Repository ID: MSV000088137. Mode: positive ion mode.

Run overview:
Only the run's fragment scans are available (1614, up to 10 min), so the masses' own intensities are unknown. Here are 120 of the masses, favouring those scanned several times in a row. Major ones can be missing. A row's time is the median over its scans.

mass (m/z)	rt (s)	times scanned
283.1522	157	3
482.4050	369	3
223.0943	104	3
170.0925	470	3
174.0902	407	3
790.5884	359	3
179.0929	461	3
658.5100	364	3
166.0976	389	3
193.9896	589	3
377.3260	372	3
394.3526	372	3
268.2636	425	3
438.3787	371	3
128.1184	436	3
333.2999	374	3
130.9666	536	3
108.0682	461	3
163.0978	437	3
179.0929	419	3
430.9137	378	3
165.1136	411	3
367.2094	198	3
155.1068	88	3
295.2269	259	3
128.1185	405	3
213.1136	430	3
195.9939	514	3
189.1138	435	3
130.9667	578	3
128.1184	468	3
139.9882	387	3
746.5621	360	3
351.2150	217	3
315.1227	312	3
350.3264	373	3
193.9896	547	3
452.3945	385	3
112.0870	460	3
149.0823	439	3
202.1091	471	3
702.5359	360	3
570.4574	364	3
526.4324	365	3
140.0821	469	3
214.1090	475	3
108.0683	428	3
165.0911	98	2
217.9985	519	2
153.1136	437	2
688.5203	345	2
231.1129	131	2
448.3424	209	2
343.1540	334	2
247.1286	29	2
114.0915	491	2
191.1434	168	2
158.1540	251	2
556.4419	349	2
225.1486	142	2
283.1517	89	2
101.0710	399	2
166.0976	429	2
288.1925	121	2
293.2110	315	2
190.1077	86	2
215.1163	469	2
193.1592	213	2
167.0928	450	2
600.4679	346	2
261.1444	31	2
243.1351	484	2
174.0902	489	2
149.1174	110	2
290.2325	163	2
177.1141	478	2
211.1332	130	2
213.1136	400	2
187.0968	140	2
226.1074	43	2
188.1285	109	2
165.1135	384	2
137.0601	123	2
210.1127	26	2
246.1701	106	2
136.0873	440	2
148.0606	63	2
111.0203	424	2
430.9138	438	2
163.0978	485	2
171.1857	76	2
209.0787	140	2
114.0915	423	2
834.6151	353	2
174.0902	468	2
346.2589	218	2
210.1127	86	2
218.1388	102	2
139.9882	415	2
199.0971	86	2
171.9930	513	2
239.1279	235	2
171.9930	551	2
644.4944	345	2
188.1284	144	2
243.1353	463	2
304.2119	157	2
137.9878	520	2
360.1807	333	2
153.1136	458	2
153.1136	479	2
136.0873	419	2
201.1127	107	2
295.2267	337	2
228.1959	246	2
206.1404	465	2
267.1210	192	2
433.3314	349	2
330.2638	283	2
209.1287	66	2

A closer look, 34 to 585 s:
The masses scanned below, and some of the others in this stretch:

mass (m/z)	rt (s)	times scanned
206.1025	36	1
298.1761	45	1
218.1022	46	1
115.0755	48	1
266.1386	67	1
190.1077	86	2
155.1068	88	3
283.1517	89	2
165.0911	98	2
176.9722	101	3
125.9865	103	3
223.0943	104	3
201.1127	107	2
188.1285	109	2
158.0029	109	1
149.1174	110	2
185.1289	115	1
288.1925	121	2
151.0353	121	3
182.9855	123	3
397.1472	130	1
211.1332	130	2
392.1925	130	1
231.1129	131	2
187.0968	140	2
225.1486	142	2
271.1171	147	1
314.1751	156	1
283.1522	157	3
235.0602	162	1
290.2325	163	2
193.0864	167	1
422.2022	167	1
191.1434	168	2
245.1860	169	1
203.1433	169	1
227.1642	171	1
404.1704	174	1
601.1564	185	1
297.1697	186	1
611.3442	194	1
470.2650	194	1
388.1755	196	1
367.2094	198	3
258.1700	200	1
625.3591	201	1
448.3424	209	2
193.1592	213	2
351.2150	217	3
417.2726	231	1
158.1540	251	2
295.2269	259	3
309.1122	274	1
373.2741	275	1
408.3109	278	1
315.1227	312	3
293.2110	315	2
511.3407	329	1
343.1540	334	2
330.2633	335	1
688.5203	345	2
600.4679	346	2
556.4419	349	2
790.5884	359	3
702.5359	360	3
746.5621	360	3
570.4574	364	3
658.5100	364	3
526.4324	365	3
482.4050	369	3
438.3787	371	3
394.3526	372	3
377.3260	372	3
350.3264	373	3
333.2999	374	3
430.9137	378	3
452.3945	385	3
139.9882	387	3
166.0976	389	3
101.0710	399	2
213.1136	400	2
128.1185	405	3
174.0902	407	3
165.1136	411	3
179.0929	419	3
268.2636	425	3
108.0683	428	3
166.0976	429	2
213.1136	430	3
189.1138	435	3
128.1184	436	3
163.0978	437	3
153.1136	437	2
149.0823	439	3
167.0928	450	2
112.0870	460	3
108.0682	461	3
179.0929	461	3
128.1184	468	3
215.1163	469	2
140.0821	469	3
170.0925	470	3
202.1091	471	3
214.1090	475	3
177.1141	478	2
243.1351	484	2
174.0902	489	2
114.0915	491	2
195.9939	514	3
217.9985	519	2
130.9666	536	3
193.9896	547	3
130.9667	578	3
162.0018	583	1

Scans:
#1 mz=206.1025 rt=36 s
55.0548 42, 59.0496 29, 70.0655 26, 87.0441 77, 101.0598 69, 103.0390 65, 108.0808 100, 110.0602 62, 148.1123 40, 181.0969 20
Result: Composition C8H16NO5+; not identified further.
Peaks:
55.0548 C4H7+
59.0496 C3H7O+
70.0655 C4H8N+
87.0441 C4H7O2+
101.0598 C5H9O2+
103.0390 C4H7O3+
108.0808 C7H10N+
110.0602 C6H8NO+

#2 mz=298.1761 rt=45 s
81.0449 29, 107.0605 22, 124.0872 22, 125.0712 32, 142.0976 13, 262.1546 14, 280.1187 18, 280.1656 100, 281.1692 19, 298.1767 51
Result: Ion C14H24N3O4+, likely [M+H]+ of C14H23N3O4; structure open.
Peaks:
81.0449 C4H5N2+
107.0605 C6H7N2+
124.0872 C6H10N3+
125.0712 C6H9N2O+
142.0976 C6H12N3O+
262.1546 C14H20N3O2+ loss of 2 H2O
280.1656 C14H22N3O3+ loss of H2O
298.1767 C14H24N3O4+ (precursor)
Ranked candidates for C14H23N3O4 [M+H]+:
O=C(O)CCCCCCC(=O)NC(CO)Cc1cnc[nH]1 (in silico), p=0.20
something else, p=0.80

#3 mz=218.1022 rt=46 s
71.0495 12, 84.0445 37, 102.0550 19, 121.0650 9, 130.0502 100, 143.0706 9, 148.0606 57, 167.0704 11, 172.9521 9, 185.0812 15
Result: Ion C9H16NO5+, likely [M+H]+ of C9H15NO5; structure open. Likely class: Carboxylic acids and derivatives.
Peaks:
71.0495 C4H7O+
84.0445 C4H6NO+
102.0550 C4H8NO2+
121.0650 C8H9O+
130.0502 C5H8NO3+ loss of C4H8O2
143.0706 C7H11O3+ loss of C2H5NO2
148.0606 C5H10NO4+ loss of C4H6O
Ranked candidates for C9H15NO5 [M+H]+:
2-(butanoylamino)pentanedioic acid, CCCC(=O)NC(CCC(=O)O)C(=O)O, p=0.42
something else, p=0.58

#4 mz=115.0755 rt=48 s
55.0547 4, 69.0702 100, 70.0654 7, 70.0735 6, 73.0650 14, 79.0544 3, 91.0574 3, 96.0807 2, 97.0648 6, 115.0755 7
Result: Ion C6H11O2+, likely [M+H]+ of C6H10O2; structure open. Likely class: Lactones.
Peaks:
69.0702 C5H9+ loss of CH2O2
73.0650 C4H9O+ loss of C2H2O
97.0648 C6H9O+ loss of H2O
115.0755 C6H11O2+ (precursor)
Ranked candidates for C6H10O2 [M+H]+:
Caprolactone, O=C1CCCCCO1, p=0.31
5-Hexanolide, CC1CCCC(=O)O1, p=0.05
Gamma-Caprolactone, CCC1CCC(=O)O1, p=0.04
something else, p=0.60

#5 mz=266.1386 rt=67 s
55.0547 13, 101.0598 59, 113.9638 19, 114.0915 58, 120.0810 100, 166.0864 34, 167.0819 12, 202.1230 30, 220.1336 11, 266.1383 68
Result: Composition C14H20NO4+; not identified further.
Peaks:
55.0547 C4H7+
101.0598 C5H9O2+
114.0915 C6H12NO+
120.0810 C8H10N+
166.0864 C9H12NO2+
202.1230 C13H16NO+ loss of CH2O2 + H2O
220.1336 C13H18NO2+ loss of CH2O2
266.1383 C14H20NO4+ (precursor)

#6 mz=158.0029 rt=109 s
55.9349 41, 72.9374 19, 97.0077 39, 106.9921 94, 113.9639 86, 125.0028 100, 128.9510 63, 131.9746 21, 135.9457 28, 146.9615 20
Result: Likely iron adduct ion: FeC5H10O2+. A better scan would help confirm this.

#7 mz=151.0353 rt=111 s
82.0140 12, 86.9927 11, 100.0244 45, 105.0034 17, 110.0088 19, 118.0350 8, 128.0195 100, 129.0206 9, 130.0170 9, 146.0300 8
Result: Likely magnesium adduct ion: MgC5H7N2O2+.

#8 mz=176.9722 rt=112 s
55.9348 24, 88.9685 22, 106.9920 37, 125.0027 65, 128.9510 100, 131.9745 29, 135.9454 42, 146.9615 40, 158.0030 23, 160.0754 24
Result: Likely inorganic or metal-containing ion.

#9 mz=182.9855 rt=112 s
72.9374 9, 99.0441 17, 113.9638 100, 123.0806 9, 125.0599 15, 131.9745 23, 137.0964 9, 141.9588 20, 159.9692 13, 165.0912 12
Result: Likely iron adduct ion: FeC5H7N2O2+.

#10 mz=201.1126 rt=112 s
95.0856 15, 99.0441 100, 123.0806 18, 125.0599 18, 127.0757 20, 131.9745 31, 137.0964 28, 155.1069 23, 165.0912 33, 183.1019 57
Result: Ion C10H17O4+, likely [M+H]+ of C10H16O4; structure open.
Peaks:
95.0856 C7H11+
99.0441 C5H7O2+
123.0806 C8H11O+ loss of C2H6O3
125.0599 C7H9O2+ loss of C3H8O2
127.0757 C7H11O2+ loss of C3H6O2
137.0964 C9H13O+ loss of CH2O2 + H2O
155.1069 C9H15O2+ loss of CH2O2
165.0912 C10H13O2+ loss of 2 H2O
183.1019 C10H15O3+ loss of H2O
Ranked candidates for C10H16O4 [M+H]+:
6,9-dioxo-decanoic acid, CC(=O)CCC(=O)CCCCC(=O)O, p=0.31
something else, p=0.69

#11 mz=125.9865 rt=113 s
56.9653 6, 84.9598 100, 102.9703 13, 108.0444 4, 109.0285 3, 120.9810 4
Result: Likely calcium adduct ion: CaC3H4NO2+.

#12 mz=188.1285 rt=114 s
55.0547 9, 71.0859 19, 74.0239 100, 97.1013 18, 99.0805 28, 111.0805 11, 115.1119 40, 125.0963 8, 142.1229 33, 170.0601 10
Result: [M+H]+ of C9H17NO3; best candidate, uncertain: 2-amino-4-oxononanoic acid, CCCCCC(=O)CC(N)C(=O)O.
Peaks:
55.0547 C4H7+
71.0859 C5H11+
74.0239 C2H4NO2+
97.1013 C7H13+ loss of C2H5NO3
99.0805 C6H11O+ loss of C3H7NO2
111.0805 C7H11O+ loss of C2H7NO2
115.1119 C7H15O+ loss of C2H3NO2
125.0963 C8H13O+ loss of CH5NO2
142.1229 C8H16NO+ loss of CH2O2
Ranked candidates for C9H17NO3 [M+H]+:
2-amino-4-oxononanoic acid, CCCCCC(=O)CC(N)C(=O)O, p=0.68
something else, p=0.32

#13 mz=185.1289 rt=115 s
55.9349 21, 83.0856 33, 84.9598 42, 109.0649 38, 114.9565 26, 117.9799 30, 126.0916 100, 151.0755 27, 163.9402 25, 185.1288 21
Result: Tentative composition C9H17N2O2+. A better scan would help confirm this. Much of the strong signal is not assigned to this ion.

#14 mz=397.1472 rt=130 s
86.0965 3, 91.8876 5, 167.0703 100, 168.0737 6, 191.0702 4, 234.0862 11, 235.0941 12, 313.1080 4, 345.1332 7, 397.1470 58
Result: [M+Na]+ of C17H26O9; a weak lead is Dihydrosyringin, COc1cc(CCCO)cc(OC)c1OC1OC(CO)C(O)C(O)C1O or something close to it.
Peaks:
167.0703 C9H11O3+
234.0862 C11H15NaO4+•
235.0941 C11H16NaO4+
397.1470 C17H26NaO9+ (precursor)
Ranked candidates for C17H26O9 [M+Na]+:
Dihydrosyringin, COc1cc(CCCO)cc(OC)c1OC1OC(CO)C(O)C(O)C1O, p=0.41
something else, p=0.59

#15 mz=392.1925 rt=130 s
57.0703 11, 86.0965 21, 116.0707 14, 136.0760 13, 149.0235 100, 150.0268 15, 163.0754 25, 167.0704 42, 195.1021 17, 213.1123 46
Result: Elutes with scan 14, and the two masses fit one molecule, C17H26O9, as [M+Na]+ there and [M+NH4]+ here. That would make the ion C17H30NO9+.
Peaks:
57.0703 C4H9+
149.0235 C8H5O3+
163.0754 C10H11O2+
167.0704 C9H11O3+
195.1021 C11H15O3+
213.1123 C11H17O4+

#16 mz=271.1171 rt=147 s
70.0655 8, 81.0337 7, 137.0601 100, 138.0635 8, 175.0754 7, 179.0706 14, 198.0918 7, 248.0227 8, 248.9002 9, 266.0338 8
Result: Ion C13H19O6+, likely [M+H]+ of C13H18O6; structure open.
Peaks:
81.0337 C5H5O+
137.0601 C8H9O2+
175.0754 C11H11O2+
179.0706 C10H11O3+ loss of C3H8O3
Ranked candidates for C13H18O6 [M+H]+:
COc1cc(CCC(=O)OCC(O)CO)ccc1O (in silico), p=0.10
COc1ccc(CCC(=O)OCC(O)CO)cc1O (in silico), p=0.04
COc1cc(CCC(=O)OC(CO)CO)ccc1O (in silico), p=0.03
something else, p=0.83

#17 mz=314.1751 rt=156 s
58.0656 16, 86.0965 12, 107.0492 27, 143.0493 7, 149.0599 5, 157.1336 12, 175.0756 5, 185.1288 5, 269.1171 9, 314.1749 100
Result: Formula C19H24NO3, ion [M]+. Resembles Lotusine (COc1cc2c(cc1O)CC[N+](C)(C)C2Cc1ccc(O)cc1) but not peak for peak; possibly an isomer. Could also be Magnocurarine (COc1cc2c(cc1O)C(Cc1ccc(O)cc1)[N+](C)(C)CC2). Class: Organoheterocyclic compounds / Isoquinolines and derivatives.
Peaks:
58.0656 C3H8N+
107.0492 C7H7O+
143.0493 C10H7O+
175.0756 C11H11O2+
269.1171 C17H17O3+ loss of C2H7N
314.1749 C19H24NO3+ (precursor)

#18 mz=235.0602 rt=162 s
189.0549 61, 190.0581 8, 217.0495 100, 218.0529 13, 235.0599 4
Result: Ion C12H11O5+, likely [M+H]+ of C12H10O5; structure open.
Peaks:
189.0549 C11H9O3+ loss of CH2O2
217.0495 C12H9O4+ loss of H2O
235.0599 C12H11O5+ (precursor)
Ranked candidates for C12H10O5 [M+H]+:
Cc1cc(=O)c2c(CC(=O)O)cc(O)cc2o1, p=0.12
Anhydrobrazilic Acid, COc1ccc2c(=O)c(CC(=O)O)coc2c1, p=0.08
6-acetyl-5,7-dihydroxy-2-methylchromen-4-one, CC(=O)c1c(O)cc2oc(C)cc(=O)c2c1O, p=0.04
something else, p=0.76

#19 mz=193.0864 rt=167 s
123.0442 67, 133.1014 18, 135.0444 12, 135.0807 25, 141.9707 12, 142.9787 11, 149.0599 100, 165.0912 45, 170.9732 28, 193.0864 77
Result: Composition C11H13O3+; not identified further.
Peaks:
123.0442 C7H7O2+ loss of C4H6O
135.0444 C8H7O2+ loss of C3H6O
135.0807 C9H11O+ loss of C2H2O2
149.0599 C9H9O2+ loss of C2H4O
165.0912 C10H13O2+ loss of CO
193.0864 C11H13O3+ (precursor)

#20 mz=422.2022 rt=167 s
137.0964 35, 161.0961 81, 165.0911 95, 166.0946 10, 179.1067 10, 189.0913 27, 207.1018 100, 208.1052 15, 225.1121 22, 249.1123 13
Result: Ion C18H32NO10+, likely [M+NH4]+ of C18H28O10; structure open.
Peaks:
137.0964 C9H13O+
161.0961 C11H13O+
165.0911 C10H13O2+
179.1067 C11H15O2+
189.0913 C12H13O2+
207.1018 C12H15O3+
225.1121 C12H17O4+
Ranked candidates for C18H28O10 [M+NH4]+:
CC(=CC=CCC(C)C(O)CC(=O)O)C(=O)OC1OC(CO)C(O)C(O)C1O, p=0.06
CC(=CC=CCC(C)C(CC(=O)O)OC1OC(CO)C(O)C(O)C1O)C(=O)O, p=0.04
something else, p=0.90

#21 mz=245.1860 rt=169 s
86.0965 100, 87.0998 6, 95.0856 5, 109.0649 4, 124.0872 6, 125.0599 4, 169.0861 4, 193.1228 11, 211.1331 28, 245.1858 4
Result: Ion C12H25N2O3+, likely [M+H]+ of C12H24N2O3; structure open. Likely class: Carboxylic acids and derivatives.
Peaks:
86.0965 C5H12N+
95.0856 C7H11+
125.0599 C7H9O2+
245.1858 C12H25N2O3+ (precursor)
Ranked candidates for C12H24N2O3 [M+H]+:
Leucylleucine, CC(C)CC(N)C(=O)NC(CC(C)C)C(=O)O, p=0.08
H-Leu-Ile-OH, CCC(C)C(NC(=O)C(N)CC(C)C)C(=O)O, p=0.07
Isoleucylisoleucine, CCC(C)C(N)C(=O)NC(C(=O)O)C(C)CC, p=0.04
something else, p=0.81

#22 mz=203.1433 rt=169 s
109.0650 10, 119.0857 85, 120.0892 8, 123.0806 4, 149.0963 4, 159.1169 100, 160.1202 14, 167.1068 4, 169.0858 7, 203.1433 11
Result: Composition C14H19O+; not identified further.
Peaks:
109.0650 C7H9O+ loss of C7H10
119.0857 C9H11+ loss of C5H8O
159.1169 C12H15+ loss of C2H4O
203.1433 C14H19O+ (precursor)

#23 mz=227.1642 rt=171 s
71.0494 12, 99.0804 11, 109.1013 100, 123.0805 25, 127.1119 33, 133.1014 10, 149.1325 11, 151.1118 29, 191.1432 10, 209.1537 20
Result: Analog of 6-[(2Z)-pent-2-en-1-yl]oxan-2-one (CCC=CCC1CCCC(=O)O1); mass difference +58.0419, +C3H6O. (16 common, 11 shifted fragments) Ion C13H23O3+, neutral C13H22O3. The scaffold is a hypothesis.
Peaks:
71.0494 C4H7O+
109.1013 C8H13+
123.0805 C8H11O+
127.1119 C8H15O+
133.1014 C10H13+
151.1118 C10H15O+ loss of C3H8O2
191.1432 C13H19O+ loss of 2 H2O
209.1537 C13H21O2+ loss of H2O

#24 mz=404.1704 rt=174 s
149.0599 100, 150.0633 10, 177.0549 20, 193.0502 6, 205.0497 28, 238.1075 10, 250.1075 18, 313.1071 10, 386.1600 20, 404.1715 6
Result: Composition C21H26NO7+; not identified further.
Peaks:
149.0599 C9H9O2+
177.0549 C10H9O3+
193.0502 C10H9O4+
205.0497 C11H9O4+
238.1075 C12H16NO4+
250.1075 C13H16NO4+
313.1071 C18H17O5+ loss of C3H9NO2
386.1600 C21H24NO6+ loss of H2O
404.1715 C21H26NO7+ (precursor)

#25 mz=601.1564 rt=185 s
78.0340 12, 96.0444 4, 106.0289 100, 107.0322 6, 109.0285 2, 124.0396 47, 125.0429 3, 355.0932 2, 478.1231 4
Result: Nicofuranose, C30H24N4O10, [M+H]+, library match (level 2). SMILES O=C(OCC1OC(O)(COC(=O)c2cccnc2)C(OC(=O)c2cccnc2)C1OC(=O)c1cccnc1)c1cccnc1 Isomers are not excluded.
Peaks:
78.0340 C5H4N+
106.0289 C6H4NO+
109.0285 C6H5O2+
124.0396 C6H6NO2+

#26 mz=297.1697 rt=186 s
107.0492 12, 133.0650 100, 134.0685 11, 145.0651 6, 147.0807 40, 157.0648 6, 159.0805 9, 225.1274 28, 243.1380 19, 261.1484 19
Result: Level 4: C16H24O5 | [M+H]+.
Peaks:
107.0492 C7H7O+
133.0650 C9H9O+
145.0651 C10H9O+
147.0807 C10H11O+
157.0648 C11H9O+
159.0805 C11H11O+
225.1274 C16H17O+
243.1380 C16H19O2+ loss of 3 H2O
261.1484 C16H21O3+ loss of 2 H2O

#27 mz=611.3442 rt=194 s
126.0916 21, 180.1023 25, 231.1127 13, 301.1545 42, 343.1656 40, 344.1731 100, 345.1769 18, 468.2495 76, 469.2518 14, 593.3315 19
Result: Ion C33H47N4O7+, likely [M+H]+ of C33H46N4O7; structure open. Likely class: Tetrapyrroles and derivatives.
Peaks:
126.0916 C7H12NO+
180.1023 C10H14NO2+
231.1127 C13H15N2O2+
301.1545 C17H21N2O3+
343.1656 C19H23N2O4+
344.1731 C19H24N2O4+•
468.2495 C26H34N3O5+

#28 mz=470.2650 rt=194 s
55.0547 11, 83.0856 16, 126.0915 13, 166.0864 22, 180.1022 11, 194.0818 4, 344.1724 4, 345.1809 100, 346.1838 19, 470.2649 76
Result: Composition C26H36N3O5+; not identified further. Possibly formed in the source.
Peaks:
55.0547 C4H7+
83.0856 C6H11+
126.0915 C7H12NO+
166.0864 C9H12NO2+
180.1022 C10H14NO2+
345.1809 C19H25N2O4+
470.2649 C26H36N3O5+ (precursor)

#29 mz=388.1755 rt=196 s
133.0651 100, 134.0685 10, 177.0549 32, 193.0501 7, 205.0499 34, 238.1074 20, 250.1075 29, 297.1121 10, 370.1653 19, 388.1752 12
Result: Tentative composition C21H26NO6+.
Peaks:
133.0651 C9H9O+
177.0549 C10H9O3+
193.0501 C10H9O4+
205.0499 C11H9O4+
238.1074 C12H16NO4+
250.1075 C13H16NO4+
297.1121 C18H17O4+ loss of C3H9NO2
370.1653 C21H24NO5+ loss of H2O
388.1752 C21H26NO6+ (precursor)

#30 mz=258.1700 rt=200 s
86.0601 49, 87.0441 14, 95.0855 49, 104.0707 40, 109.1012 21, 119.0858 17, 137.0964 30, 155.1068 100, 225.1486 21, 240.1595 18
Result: Ion C13H24NO4+, likely [M+H]+ of C13H23NO4; structure open.
Peaks:
86.0601 C4H8NO+
87.0441 C4H7O2+
95.0855 C7H11+
104.0707 C4H10NO2+
109.1012 C8H13+
119.0858 C9H11+
137.0964 C9H13O+
155.1068 C9H15O2+
240.1595 C13H22NO3+ loss of H2O

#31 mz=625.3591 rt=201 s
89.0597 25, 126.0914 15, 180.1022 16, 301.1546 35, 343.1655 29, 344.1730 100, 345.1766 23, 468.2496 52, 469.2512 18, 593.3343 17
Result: Ion C34H49N4O7+, likely [M+H]+ of C34H48N4O7; structure open. Likely class: Tetrapyrroles and derivatives.
Peaks:
126.0914 C7H12NO+
180.1022 C10H14NO2+
301.1546 C17H21N2O3+
343.1655 C19H23N2O4+
344.1730 C19H24N2O4+•
468.2496 C26H34N3O5+
593.3343 C33H45N4O6+ loss of CH4O

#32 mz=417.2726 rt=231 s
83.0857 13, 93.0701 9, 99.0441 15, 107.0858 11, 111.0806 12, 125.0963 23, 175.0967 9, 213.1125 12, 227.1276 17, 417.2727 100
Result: Tentative composition C22H38N2NaO4+. Another ion of the same compound would help confirm this.
Peaks:
83.0857 C6H11+
93.0701 C7H9+
99.0441 C5H7O2+
107.0858 C8H11+
111.0806 C7H11O+
125.0963 C8H13O+
175.0967 C8H15O4+
213.1125 C11H17O4+
227.1276 C12H19O4+
417.2727 C22H38N2NaO4+ (precursor)

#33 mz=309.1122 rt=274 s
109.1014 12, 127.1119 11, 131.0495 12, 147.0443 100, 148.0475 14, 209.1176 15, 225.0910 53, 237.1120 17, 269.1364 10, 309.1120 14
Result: Ion C19H17O4+, likely [M+H]+ of C19H16O4; structure open. A better scan would help confirm this.
Peaks:
131.0495 C9H7O+
147.0443 C9H7O2+
225.0910 C15H13O2+ loss of C4H4O2
309.1120 C19H17O4+ (precursor)
Ranked candidates for C19H16O4 [M+H]+:
Bisdemethoxycurcumin, O=C(C=Cc1ccc(O)cc1)CC(=O)C=Cc1ccc(O)cc1, p=0.21
5-hydroxy-1,7-bis(2-hydroxyphenyl)hepta-1,4,6-trien-3-one, O=C(C=Cc1ccccc1O)C=C(O)C=Cc1ccccc1O, p=0.05
something else, p=0.74

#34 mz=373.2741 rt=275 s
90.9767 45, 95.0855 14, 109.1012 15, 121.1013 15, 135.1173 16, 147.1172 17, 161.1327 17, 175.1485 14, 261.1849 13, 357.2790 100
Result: Composition C24H37O3+; not identified further. Likely class: Steroids and steroid derivatives.
Peaks:
95.0855 C7H11+
109.1012 C8H13+
121.1013 C9H13+
135.1173 C10H15+
147.1172 C11H15+
161.1327 C12H17+
175.1485 C13H19+
261.1849 C17H25O2+
Ranked candidates:
CC12CCC(O)CC1CCC1C2CCC2(C)C(C3=COC(=O)CC3)CCC12 as [M+H]+, p=0.06
12alpha-hydroxy-3-oxo-5beta-cholan-24-oate, CC(CCC(=O)O)C1CCC2C3CCC4CC(=O)CCC4(C)C3CC(O)C12C as [M+H-H2O]+, p=0.05
CC12CCC(O)CC1CCC1C2CCC2(C)C(C3=CC(=O)OC3)CCC12C as [M+H]+, p=0.03
something else, p=0.86

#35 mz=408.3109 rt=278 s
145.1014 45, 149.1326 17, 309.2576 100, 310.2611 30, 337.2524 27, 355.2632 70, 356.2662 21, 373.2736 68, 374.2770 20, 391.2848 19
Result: Level 3: C24H38O4 | [M+NH4]+ | 12-Ketolithocholic acid or isomer | CC(CCC(=O)O)C1CCC2C3CCC4CC(O)CCC4(C)C3CC(=O)C12C.
Peaks:
145.1014 C11H13+
149.1326 C11H17+
309.2576 C23H33+
337.2524 C24H33O+
355.2632 C24H35O2+ loss of 2 H2O + NH3
373.2736 C24H37O3+ loss of H2O + NH3
391.2848 C24H39O4+ loss of NH3

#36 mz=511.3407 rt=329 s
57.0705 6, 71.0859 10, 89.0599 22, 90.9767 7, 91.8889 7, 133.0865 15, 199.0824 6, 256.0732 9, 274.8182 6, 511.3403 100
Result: Low-mass fragments fit 133.0865 C6H13O3+, 89.0599 C4H9O2+, 71.0859 C5H11+.

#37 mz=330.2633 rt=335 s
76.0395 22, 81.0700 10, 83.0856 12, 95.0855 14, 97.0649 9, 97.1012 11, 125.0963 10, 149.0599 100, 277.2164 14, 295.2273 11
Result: Ion C18H36NO4+, likely [M+H]+ of C18H35NO4; structure open. Likely class: Carboxylic acids and derivatives.
Peaks:
76.0395 C2H6NO2+
81.0700 C6H9+
83.0856 C6H11+
95.0855 C7H11+
97.0649 C6H9O+
97.1012 C7H13+
125.0963 C8H13O+
149.0599 C9H9O2+
277.2164 C18H29O2+ loss of 2 H2O + NH3
295.2273 C18H31O3+ loss of H2O + NH3
Ranked candidates for C18H35NO4 [M+H]+:
3-hydroxyhexadecanoyl glycine, CCCCCCCCCCCCCC(O)CC(=O)NCC(=O)O, p=0.28
something else, p=0.72

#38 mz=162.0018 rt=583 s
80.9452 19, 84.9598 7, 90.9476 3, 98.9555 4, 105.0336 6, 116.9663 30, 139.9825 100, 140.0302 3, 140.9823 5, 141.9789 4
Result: Likely inorganic or metal-containing ion.

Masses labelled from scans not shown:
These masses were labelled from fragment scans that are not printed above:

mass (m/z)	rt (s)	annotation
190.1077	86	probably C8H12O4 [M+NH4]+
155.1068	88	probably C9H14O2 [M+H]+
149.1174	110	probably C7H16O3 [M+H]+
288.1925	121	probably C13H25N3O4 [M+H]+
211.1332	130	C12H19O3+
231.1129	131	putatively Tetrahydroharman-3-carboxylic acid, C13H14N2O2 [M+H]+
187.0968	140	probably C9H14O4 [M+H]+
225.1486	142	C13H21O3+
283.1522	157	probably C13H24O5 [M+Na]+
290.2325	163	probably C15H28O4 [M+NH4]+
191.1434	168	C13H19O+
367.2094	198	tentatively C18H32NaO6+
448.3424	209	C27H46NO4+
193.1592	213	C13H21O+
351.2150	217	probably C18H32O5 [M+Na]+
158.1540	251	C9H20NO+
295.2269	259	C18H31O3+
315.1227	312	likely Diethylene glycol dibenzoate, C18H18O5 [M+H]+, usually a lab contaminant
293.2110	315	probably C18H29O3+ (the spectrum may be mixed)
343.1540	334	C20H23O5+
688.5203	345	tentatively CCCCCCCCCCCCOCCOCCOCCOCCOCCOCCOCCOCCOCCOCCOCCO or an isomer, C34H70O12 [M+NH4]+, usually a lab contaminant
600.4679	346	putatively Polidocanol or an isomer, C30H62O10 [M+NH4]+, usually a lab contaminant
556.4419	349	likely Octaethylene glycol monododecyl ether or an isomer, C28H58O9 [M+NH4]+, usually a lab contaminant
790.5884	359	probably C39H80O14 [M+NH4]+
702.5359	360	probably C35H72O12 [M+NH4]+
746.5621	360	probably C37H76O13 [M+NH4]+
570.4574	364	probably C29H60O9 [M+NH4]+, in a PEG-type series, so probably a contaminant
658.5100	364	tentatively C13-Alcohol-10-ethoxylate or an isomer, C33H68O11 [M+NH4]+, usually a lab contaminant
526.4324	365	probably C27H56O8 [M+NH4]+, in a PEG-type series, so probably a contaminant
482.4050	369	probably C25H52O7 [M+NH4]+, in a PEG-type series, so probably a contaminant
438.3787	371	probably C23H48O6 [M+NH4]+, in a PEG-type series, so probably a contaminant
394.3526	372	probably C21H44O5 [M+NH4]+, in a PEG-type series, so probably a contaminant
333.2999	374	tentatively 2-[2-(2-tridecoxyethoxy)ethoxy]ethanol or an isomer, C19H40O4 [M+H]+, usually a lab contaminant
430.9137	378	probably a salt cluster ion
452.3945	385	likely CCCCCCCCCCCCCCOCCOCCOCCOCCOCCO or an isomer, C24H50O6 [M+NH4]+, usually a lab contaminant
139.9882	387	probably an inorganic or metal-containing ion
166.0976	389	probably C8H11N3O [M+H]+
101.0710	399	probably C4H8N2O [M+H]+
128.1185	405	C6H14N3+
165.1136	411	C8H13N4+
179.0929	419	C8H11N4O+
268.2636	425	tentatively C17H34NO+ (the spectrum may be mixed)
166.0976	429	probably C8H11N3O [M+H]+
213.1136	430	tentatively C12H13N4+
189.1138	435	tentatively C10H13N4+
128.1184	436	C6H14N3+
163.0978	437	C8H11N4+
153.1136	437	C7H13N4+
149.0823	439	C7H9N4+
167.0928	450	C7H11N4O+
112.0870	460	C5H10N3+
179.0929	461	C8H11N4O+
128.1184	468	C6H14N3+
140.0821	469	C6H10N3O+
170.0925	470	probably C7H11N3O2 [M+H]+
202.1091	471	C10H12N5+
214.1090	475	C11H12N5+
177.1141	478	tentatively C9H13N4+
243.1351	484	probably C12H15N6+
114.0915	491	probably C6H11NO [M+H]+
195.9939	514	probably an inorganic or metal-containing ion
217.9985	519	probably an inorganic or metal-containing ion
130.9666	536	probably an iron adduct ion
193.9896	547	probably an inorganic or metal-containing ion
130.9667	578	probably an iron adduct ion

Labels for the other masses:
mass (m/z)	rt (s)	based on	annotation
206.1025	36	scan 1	C8H16NO5+
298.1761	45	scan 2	probably C14H23N3O4 [M+H]+
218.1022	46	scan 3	probably C9H15NO5 [M+H]+
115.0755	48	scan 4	probably C6H10O2 [M+H]+
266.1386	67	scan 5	C14H20NO4+
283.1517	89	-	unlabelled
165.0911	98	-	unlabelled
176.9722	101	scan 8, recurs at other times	probably an inorganic or metal-containing ion (perhaps background, or a peak's tail)
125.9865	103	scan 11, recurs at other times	probably a calcium adduct ion (perhaps background, or a peak's tail)
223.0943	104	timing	probably [M+Na]+ of the molecule that gives 201.1127 (C10H16O4)
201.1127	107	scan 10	probably C10H16O4 [M+H]+
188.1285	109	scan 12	tentatively 2-amino-4-oxononanoic acid, C9H17NO3 [M+H]+
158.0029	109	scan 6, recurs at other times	probably an iron adduct ion (perhaps background, or a peak's tail)
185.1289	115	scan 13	tentatively C9H17N2O2+ (the spectrum may be mixed)
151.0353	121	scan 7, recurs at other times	probably a magnesium adduct ion (perhaps background, or a peak's tail)
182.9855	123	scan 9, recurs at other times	probably an iron adduct ion (perhaps background, or a peak's tail)
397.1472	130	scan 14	tentatively Dihydrosyringin or an isomer, C17H26O9 [M+Na]+
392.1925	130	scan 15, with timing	probably [M+NH4]+ of the molecule that gives 397.1472 (tentatively Dihydrosyringin or an isomer)
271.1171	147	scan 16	probably C13H18O6 [M+H]+
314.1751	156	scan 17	tentatively Lotusine or an isomer, C19H24NO3 [M]+
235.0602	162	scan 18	probably C12H10O5 [M+H]+
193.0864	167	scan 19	C11H13O3+
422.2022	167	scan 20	probably C18H28O10 [M+NH4]+
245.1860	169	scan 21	probably C12H24N2O3 [M+H]+
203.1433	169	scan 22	C14H19O+
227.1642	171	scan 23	C13H23O3+
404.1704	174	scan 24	C21H26NO7+
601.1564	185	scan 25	putatively Nicofuranose or an isomer, C30H24N4O10 [M+H]+
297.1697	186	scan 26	probably C16H24O5 [M+H]+
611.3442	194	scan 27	probably C33H46N4O7 [M+H]+
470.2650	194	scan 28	probably C26H36N3O5+
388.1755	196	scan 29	tentatively C21H26NO6+
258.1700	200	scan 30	probably C13H23NO4 [M+H]+
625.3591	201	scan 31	probably C34H48N4O7 [M+H]+
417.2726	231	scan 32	tentatively C22H38N2NaO4+
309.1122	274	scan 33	probably C19H16O4 [M+H]+
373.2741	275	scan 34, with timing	probably [M+H-H2O]+ of the molecule that gives 408.3109 (tentatively 12-Ketolithocholic acid or an isomer)
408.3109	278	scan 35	tentatively 12-Ketolithocholic acid or an isomer, C24H38O4 [M+NH4]+
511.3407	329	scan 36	unlabelled
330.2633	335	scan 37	probably C18H35NO4 [M+H]+
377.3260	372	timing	probably [M+H]+ of the molecule that gives 394.3526 (C21H44O5), in a PEG-type series, so probably a contaminant
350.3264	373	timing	probably [M+NH4]+ of the molecule that gives 333.2999 (tentatively 2-[2-(2-tridecoxyethoxy)ethoxy]ethanol or an isomer), usually a lab contaminant
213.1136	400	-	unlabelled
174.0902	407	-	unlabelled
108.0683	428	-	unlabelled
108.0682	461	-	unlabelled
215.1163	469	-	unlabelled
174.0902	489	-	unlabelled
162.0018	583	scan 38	probably an inorganic or metal-containing ion

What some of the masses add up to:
- At 107 s, 2 masses probably come from one molecule, C10H16O4: 201.1127 [M+H]+ and 223.0943 [M+Na]+.
- At 130 s, 2 masses probably come from one molecule, tentatively Dihydrosyringin or an isomer (C17H26O9): 397.1472 [M+Na]+ and 392.1925 [M+NH4]+.
- At 278 s, 2 masses probably come from one molecule, tentatively 12-Ketolithocholic acid or an isomer (C24H38O4): 408.3109 [M+NH4]+ and 373.2741 [M+H-H2O]+.
- At 372 s, 2 masses probably come from one molecule, C21H44O5, in a PEG-type series, so probably a contaminant: 394.3526 [M+NH4]+ and 377.3260 [M+H]+.
- At 374 s, 2 masses probably come from one molecule, tentatively 2-[2-(2-tridecoxyethoxy)ethoxy]ethanol or an isomer (C19H40O4), usually a lab contaminant: 333.2999 [M+H]+ and 350.3264 [M+NH4]+.